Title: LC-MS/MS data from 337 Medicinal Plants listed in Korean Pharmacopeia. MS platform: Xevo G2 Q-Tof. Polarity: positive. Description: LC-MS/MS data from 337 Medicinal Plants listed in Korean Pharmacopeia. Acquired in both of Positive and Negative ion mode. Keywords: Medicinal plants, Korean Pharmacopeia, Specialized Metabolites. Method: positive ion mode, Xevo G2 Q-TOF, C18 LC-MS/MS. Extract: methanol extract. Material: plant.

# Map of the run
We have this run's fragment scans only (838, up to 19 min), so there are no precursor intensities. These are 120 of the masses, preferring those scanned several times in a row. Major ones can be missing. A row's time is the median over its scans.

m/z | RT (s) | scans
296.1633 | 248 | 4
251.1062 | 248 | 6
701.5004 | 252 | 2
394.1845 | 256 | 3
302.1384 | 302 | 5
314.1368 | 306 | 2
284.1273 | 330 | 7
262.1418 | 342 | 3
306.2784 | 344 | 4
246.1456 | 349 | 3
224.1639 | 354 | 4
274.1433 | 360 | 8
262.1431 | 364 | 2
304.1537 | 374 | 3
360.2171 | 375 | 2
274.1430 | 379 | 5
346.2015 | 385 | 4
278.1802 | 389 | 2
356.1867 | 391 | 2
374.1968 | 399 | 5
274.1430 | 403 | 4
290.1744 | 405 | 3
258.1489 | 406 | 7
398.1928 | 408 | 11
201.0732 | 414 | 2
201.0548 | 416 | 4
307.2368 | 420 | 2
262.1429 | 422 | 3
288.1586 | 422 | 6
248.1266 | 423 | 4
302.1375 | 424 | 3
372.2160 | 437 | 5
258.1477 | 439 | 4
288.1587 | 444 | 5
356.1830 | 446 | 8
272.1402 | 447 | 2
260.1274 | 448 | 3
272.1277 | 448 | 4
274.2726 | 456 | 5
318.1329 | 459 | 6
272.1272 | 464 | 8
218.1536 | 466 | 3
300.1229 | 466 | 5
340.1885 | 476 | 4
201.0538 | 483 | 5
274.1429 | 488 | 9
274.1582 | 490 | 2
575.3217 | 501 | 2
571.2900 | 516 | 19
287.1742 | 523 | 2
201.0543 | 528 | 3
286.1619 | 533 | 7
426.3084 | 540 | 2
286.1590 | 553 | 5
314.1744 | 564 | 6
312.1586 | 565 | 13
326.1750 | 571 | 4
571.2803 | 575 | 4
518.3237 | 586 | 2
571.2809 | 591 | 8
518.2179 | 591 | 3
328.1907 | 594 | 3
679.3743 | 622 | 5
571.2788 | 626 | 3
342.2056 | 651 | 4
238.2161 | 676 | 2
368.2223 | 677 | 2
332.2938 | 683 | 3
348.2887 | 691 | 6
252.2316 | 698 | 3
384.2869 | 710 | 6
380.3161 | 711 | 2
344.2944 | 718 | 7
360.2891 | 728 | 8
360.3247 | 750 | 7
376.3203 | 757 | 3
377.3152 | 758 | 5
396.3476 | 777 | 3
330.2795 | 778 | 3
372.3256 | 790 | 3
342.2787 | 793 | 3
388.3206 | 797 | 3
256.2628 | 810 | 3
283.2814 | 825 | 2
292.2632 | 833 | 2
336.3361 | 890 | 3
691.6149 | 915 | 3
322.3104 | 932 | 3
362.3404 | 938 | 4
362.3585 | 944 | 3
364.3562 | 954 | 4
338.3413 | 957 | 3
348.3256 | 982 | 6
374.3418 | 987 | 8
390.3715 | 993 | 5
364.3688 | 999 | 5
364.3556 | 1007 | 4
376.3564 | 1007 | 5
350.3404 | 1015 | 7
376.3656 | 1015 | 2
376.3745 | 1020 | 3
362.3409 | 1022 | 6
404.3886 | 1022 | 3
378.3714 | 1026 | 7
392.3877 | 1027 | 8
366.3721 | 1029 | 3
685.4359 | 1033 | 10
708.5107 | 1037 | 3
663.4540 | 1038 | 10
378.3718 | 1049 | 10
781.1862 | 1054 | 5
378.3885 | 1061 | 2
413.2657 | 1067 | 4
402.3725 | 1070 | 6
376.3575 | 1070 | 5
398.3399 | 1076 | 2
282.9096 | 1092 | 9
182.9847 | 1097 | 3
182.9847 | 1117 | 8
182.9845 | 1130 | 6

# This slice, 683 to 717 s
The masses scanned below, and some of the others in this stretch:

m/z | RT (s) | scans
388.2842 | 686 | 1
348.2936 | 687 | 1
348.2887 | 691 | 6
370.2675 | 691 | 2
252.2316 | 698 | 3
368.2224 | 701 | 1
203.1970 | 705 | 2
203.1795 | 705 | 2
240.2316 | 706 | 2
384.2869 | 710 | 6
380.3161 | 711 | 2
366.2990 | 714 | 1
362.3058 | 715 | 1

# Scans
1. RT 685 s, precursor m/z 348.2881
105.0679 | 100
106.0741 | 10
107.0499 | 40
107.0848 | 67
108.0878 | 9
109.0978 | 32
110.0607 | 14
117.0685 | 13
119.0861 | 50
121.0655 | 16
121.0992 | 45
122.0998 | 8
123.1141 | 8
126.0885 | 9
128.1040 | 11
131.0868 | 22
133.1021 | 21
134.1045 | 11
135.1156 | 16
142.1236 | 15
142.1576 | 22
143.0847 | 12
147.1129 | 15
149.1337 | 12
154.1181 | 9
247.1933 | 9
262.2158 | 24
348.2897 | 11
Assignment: The ion is C22H38NO2+. Confidence 1.00.
Assigned peaks:
348.2897 = precursor
262.2158 = C17H28NO+
143.0847 = C11H11+
142.1576 = C9H20N+
135.1156 = C10H15+
121.0992 = C9H13+
121.0655 = C8H9O+
119.0861 = C9H11+
117.0685 = C9H9+
110.0607 = C6H8NO+
107.0848 = C8H11+
105.0679 = C8H9+

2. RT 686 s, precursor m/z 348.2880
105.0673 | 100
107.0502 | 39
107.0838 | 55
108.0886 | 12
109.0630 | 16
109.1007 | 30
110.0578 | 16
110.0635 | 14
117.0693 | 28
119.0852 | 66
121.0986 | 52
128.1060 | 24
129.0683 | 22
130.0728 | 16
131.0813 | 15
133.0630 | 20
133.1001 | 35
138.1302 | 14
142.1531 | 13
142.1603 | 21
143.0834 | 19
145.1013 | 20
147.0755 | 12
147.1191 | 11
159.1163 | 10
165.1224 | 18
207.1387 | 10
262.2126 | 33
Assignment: The ion is C22H38NO2+. A better scan would help confirm this.

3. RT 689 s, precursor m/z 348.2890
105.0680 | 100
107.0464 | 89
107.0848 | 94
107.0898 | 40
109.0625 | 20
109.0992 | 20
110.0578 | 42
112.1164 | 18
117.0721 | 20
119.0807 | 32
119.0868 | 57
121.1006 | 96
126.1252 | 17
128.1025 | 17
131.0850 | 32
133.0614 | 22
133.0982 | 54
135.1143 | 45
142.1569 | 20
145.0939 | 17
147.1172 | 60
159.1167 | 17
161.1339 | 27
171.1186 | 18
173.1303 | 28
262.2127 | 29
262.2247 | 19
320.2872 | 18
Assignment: The ion is C22H38NO2+. A better scan would help confirm this.

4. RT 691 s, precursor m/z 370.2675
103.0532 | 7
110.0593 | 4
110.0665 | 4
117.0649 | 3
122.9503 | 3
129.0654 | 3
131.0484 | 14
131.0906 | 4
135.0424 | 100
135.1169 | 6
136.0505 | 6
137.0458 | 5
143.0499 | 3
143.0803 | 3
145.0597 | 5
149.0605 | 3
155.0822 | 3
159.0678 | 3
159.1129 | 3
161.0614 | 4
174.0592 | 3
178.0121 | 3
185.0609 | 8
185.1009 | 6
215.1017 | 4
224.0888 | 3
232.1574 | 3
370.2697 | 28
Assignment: Tentative composition C22H37NNaO2+. Another ion of the same compound would help confirm this. Confidence 0.70.
Assigned peaks:
370.2697 = precursor
215.1017 = C12H16NaO2+
135.1169 = C10H15+
135.0424 = C8H7O2+
131.0484 = C9H7O+
103.0532 = C8H7+

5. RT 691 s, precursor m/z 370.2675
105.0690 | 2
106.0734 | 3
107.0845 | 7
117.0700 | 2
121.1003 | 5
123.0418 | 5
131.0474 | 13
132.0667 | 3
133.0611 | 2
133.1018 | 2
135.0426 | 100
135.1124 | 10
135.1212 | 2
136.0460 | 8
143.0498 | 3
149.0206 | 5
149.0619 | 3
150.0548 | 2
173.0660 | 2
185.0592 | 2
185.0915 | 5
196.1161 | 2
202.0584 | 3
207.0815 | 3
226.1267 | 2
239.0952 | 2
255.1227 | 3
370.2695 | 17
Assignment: Tentative composition C22H37NNaO2+. Another ion of the same compound would help confirm this. Confidence 0.80.
Assigned peaks:
370.2695 = precursor
185.0915 = C11H14NaO+
135.0426 = C8H7O2+
131.0474 = C9H7O+
123.0418 = C5H8NaO2+
121.1003 = C9H13+
107.0845 = C8H11+

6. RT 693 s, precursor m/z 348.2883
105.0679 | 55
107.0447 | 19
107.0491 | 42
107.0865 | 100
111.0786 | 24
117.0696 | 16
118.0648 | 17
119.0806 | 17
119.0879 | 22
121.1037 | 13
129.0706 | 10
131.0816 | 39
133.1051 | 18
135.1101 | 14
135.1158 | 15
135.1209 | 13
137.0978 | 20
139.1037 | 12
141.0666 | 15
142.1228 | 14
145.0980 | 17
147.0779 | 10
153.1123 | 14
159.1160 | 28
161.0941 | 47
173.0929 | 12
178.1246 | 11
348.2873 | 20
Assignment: The ion is C22H38NO2+.

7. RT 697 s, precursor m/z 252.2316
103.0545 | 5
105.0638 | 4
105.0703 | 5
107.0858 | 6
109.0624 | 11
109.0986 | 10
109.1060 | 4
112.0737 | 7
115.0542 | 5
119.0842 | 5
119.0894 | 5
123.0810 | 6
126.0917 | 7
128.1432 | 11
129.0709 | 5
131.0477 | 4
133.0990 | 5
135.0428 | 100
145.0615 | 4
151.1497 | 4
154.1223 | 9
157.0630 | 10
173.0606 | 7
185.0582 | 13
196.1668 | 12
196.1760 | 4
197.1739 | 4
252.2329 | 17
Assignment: Tentative composition C16H30NO+. Some main peaks are unassigned, so the spectrum may be mixed.

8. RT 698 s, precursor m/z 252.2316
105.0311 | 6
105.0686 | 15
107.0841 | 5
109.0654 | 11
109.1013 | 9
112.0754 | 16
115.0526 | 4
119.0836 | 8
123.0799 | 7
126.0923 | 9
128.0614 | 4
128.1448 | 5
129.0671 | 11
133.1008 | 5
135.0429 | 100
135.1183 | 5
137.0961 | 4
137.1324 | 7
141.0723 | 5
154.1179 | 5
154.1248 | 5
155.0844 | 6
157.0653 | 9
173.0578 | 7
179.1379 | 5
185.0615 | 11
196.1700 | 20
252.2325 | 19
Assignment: Mass differences fit C4H8 to 196.1700. Fragments with one fitting formula: 137.1324 C10H17+, 109.1013 C8H13+, 109.0654 C7H9O+. No formula scored well. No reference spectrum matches.

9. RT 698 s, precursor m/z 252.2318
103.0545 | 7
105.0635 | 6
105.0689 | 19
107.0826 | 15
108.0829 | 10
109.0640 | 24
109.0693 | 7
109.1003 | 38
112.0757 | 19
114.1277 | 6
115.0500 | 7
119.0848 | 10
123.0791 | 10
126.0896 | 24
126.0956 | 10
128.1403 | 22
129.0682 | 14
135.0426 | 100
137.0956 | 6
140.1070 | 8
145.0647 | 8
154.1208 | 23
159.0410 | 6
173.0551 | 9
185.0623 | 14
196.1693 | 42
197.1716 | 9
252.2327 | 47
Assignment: Tentative composition C16H30NO+. Confidence 0.79.
Assigned peaks:
252.2327 = precursor
196.1693 = C12H22NO+
154.1208 = C9H16NO+
140.1070 = C8H14NO+
137.0956 = C9H13O+
126.0896 = C7H12NO+
123.0791 = C8H11O+
119.0848 = C9H11+
114.1277 = C7H16N+
112.0757 = C6H10NO+
109.1003 = C8H13+
109.0640 = C7H9O+
105.0689 = C8H9+
103.0545 = C8H7+

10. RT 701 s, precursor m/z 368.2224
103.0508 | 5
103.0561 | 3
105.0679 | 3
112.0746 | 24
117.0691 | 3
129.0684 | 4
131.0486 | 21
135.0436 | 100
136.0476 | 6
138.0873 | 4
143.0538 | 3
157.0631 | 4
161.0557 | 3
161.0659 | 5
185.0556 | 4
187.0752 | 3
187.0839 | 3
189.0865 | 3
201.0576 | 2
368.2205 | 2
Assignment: The ion is C23H30NO3+. Confidence 0.99. Class: Benzodioxoles.
Assigned peaks:
368.2205 = precursor
135.0436 = C8H7O2+
131.0486 = C9H7O+
112.0746 = C6H10NO+

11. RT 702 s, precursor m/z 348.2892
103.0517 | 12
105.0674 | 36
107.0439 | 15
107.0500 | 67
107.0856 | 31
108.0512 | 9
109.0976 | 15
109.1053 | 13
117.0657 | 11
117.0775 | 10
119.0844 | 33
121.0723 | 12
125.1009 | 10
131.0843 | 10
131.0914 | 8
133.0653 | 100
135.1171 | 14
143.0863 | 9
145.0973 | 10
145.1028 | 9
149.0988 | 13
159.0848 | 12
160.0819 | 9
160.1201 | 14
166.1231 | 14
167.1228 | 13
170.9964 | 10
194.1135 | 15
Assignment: The ion is C22H38NO2+.

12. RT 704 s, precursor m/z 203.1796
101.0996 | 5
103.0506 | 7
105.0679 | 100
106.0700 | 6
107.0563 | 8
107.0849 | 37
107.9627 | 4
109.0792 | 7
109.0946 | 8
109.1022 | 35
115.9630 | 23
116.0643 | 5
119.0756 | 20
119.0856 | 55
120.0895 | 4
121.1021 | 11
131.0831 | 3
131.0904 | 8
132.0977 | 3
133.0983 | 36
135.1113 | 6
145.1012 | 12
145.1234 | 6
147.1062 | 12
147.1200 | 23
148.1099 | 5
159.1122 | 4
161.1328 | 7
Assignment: The ion is C15H23+. Confidence 0.98.
Assigned peaks:
161.1328 = C12H17+
145.1012 = C11H13+
119.0856 = C9H11+
107.0849 = C8H11+
105.0679 = C8H9+

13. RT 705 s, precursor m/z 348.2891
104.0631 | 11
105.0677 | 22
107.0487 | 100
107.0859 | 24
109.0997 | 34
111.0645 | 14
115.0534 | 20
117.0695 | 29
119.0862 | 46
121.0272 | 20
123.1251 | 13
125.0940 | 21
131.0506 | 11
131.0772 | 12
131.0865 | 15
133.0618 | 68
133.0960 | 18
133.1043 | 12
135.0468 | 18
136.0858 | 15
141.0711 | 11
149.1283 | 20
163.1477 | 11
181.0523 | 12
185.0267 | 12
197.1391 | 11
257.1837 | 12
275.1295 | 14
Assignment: Tentative composition C22H38NO2+.

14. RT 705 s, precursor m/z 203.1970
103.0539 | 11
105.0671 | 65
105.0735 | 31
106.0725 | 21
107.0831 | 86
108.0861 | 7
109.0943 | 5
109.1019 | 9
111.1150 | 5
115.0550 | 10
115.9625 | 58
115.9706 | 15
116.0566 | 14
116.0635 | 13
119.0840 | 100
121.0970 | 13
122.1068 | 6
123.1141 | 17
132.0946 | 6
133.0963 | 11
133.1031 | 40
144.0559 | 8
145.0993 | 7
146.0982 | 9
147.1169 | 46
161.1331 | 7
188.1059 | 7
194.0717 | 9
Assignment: No formula scored well. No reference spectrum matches.

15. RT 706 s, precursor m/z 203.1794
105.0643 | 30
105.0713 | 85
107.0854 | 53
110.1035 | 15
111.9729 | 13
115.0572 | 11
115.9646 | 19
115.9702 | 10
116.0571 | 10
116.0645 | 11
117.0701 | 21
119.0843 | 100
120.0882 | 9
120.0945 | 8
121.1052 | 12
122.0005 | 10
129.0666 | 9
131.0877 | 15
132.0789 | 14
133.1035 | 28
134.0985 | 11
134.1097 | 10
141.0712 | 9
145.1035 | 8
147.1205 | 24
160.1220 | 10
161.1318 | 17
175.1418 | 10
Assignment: The ion is C15H23+.

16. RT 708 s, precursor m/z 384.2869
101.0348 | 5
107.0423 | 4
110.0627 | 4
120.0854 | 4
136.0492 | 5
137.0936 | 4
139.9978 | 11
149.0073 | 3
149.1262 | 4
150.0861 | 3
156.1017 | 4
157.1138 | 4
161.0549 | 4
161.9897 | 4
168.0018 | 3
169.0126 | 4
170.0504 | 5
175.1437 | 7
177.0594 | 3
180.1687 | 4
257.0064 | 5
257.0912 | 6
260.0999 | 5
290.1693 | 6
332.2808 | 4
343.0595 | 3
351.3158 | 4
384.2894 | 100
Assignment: Fragments with one fitting formula: 149.1262 C6H17N2O2+. No formula scored well. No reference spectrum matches.

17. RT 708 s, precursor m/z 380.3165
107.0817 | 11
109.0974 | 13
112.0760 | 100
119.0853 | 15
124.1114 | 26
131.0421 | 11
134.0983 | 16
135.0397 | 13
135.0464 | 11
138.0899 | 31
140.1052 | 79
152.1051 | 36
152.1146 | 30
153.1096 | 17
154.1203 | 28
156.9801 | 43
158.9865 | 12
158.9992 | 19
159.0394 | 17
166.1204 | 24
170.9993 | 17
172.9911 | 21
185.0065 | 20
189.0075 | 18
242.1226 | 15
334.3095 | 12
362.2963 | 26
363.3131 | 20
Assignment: Tentative composition C23H42NO3+. Some main peaks are unassigned, so the spectrum may be mixed.

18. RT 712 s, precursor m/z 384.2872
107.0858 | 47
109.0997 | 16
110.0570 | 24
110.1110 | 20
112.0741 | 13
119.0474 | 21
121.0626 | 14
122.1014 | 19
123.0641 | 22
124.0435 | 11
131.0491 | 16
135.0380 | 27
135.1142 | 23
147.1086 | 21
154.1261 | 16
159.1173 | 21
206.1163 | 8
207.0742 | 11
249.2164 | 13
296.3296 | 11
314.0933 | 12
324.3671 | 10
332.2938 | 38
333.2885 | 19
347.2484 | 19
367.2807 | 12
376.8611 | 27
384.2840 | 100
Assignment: Fragments with one fitting formula: 107.0858 C8H11+. No formula scored well. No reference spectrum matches.

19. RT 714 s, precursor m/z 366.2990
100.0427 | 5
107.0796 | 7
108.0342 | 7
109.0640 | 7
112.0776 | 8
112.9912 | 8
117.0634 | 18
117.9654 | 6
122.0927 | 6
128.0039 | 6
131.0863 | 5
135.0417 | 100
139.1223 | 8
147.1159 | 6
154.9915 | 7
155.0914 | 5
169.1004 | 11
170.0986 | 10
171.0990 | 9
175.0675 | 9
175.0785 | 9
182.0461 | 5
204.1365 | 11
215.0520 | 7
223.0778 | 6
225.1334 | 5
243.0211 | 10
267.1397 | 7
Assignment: The ion is C22H40NO3+. Some main peaks are unassigned, so the spectrum may be mixed.

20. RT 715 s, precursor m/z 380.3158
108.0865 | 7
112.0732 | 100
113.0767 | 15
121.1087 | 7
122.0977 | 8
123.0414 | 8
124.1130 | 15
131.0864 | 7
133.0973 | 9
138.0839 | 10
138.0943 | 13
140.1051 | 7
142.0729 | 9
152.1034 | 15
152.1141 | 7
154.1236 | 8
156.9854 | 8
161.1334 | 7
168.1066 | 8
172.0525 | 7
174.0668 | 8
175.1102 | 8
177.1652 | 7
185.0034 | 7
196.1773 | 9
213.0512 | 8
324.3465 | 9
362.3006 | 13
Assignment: Tentative composition C23H42NO3+. Some main peaks are unassigned, so the spectrum may be mixed.

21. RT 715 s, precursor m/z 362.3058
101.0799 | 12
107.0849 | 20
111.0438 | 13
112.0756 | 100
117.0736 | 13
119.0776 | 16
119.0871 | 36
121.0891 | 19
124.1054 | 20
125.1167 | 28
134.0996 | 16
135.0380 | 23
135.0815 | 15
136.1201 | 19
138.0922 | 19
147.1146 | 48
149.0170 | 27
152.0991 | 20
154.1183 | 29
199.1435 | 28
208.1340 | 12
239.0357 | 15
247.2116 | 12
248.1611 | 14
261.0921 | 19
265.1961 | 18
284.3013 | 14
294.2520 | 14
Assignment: Tentative composition C23H40NO2+. Another ion of the same compound would help confirm this. Some main peaks are unassigned, so the spectrum may be mixed.

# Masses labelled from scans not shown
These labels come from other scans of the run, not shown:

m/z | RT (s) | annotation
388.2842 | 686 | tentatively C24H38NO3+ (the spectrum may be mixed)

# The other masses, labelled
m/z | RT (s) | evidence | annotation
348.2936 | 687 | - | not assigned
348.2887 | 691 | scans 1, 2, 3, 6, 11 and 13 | C22H38NO2+
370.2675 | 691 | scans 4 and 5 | tentatively C22H37NNaO2+
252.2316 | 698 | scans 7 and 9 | tentatively C16H30NO+ (the spectrum may be mixed)
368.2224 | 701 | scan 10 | C23H30NO3+
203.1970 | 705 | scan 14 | not assigned
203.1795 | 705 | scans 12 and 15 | C15H23+
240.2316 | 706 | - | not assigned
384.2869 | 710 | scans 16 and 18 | not assigned
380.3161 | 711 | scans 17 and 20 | tentatively C23H42NO3+ (the spectrum may be mixed)
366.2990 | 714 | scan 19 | probably C22H40NO3+ (the spectrum may be mixed)
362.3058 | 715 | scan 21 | tentatively C23H40NO2+ (the spectrum may be mixed)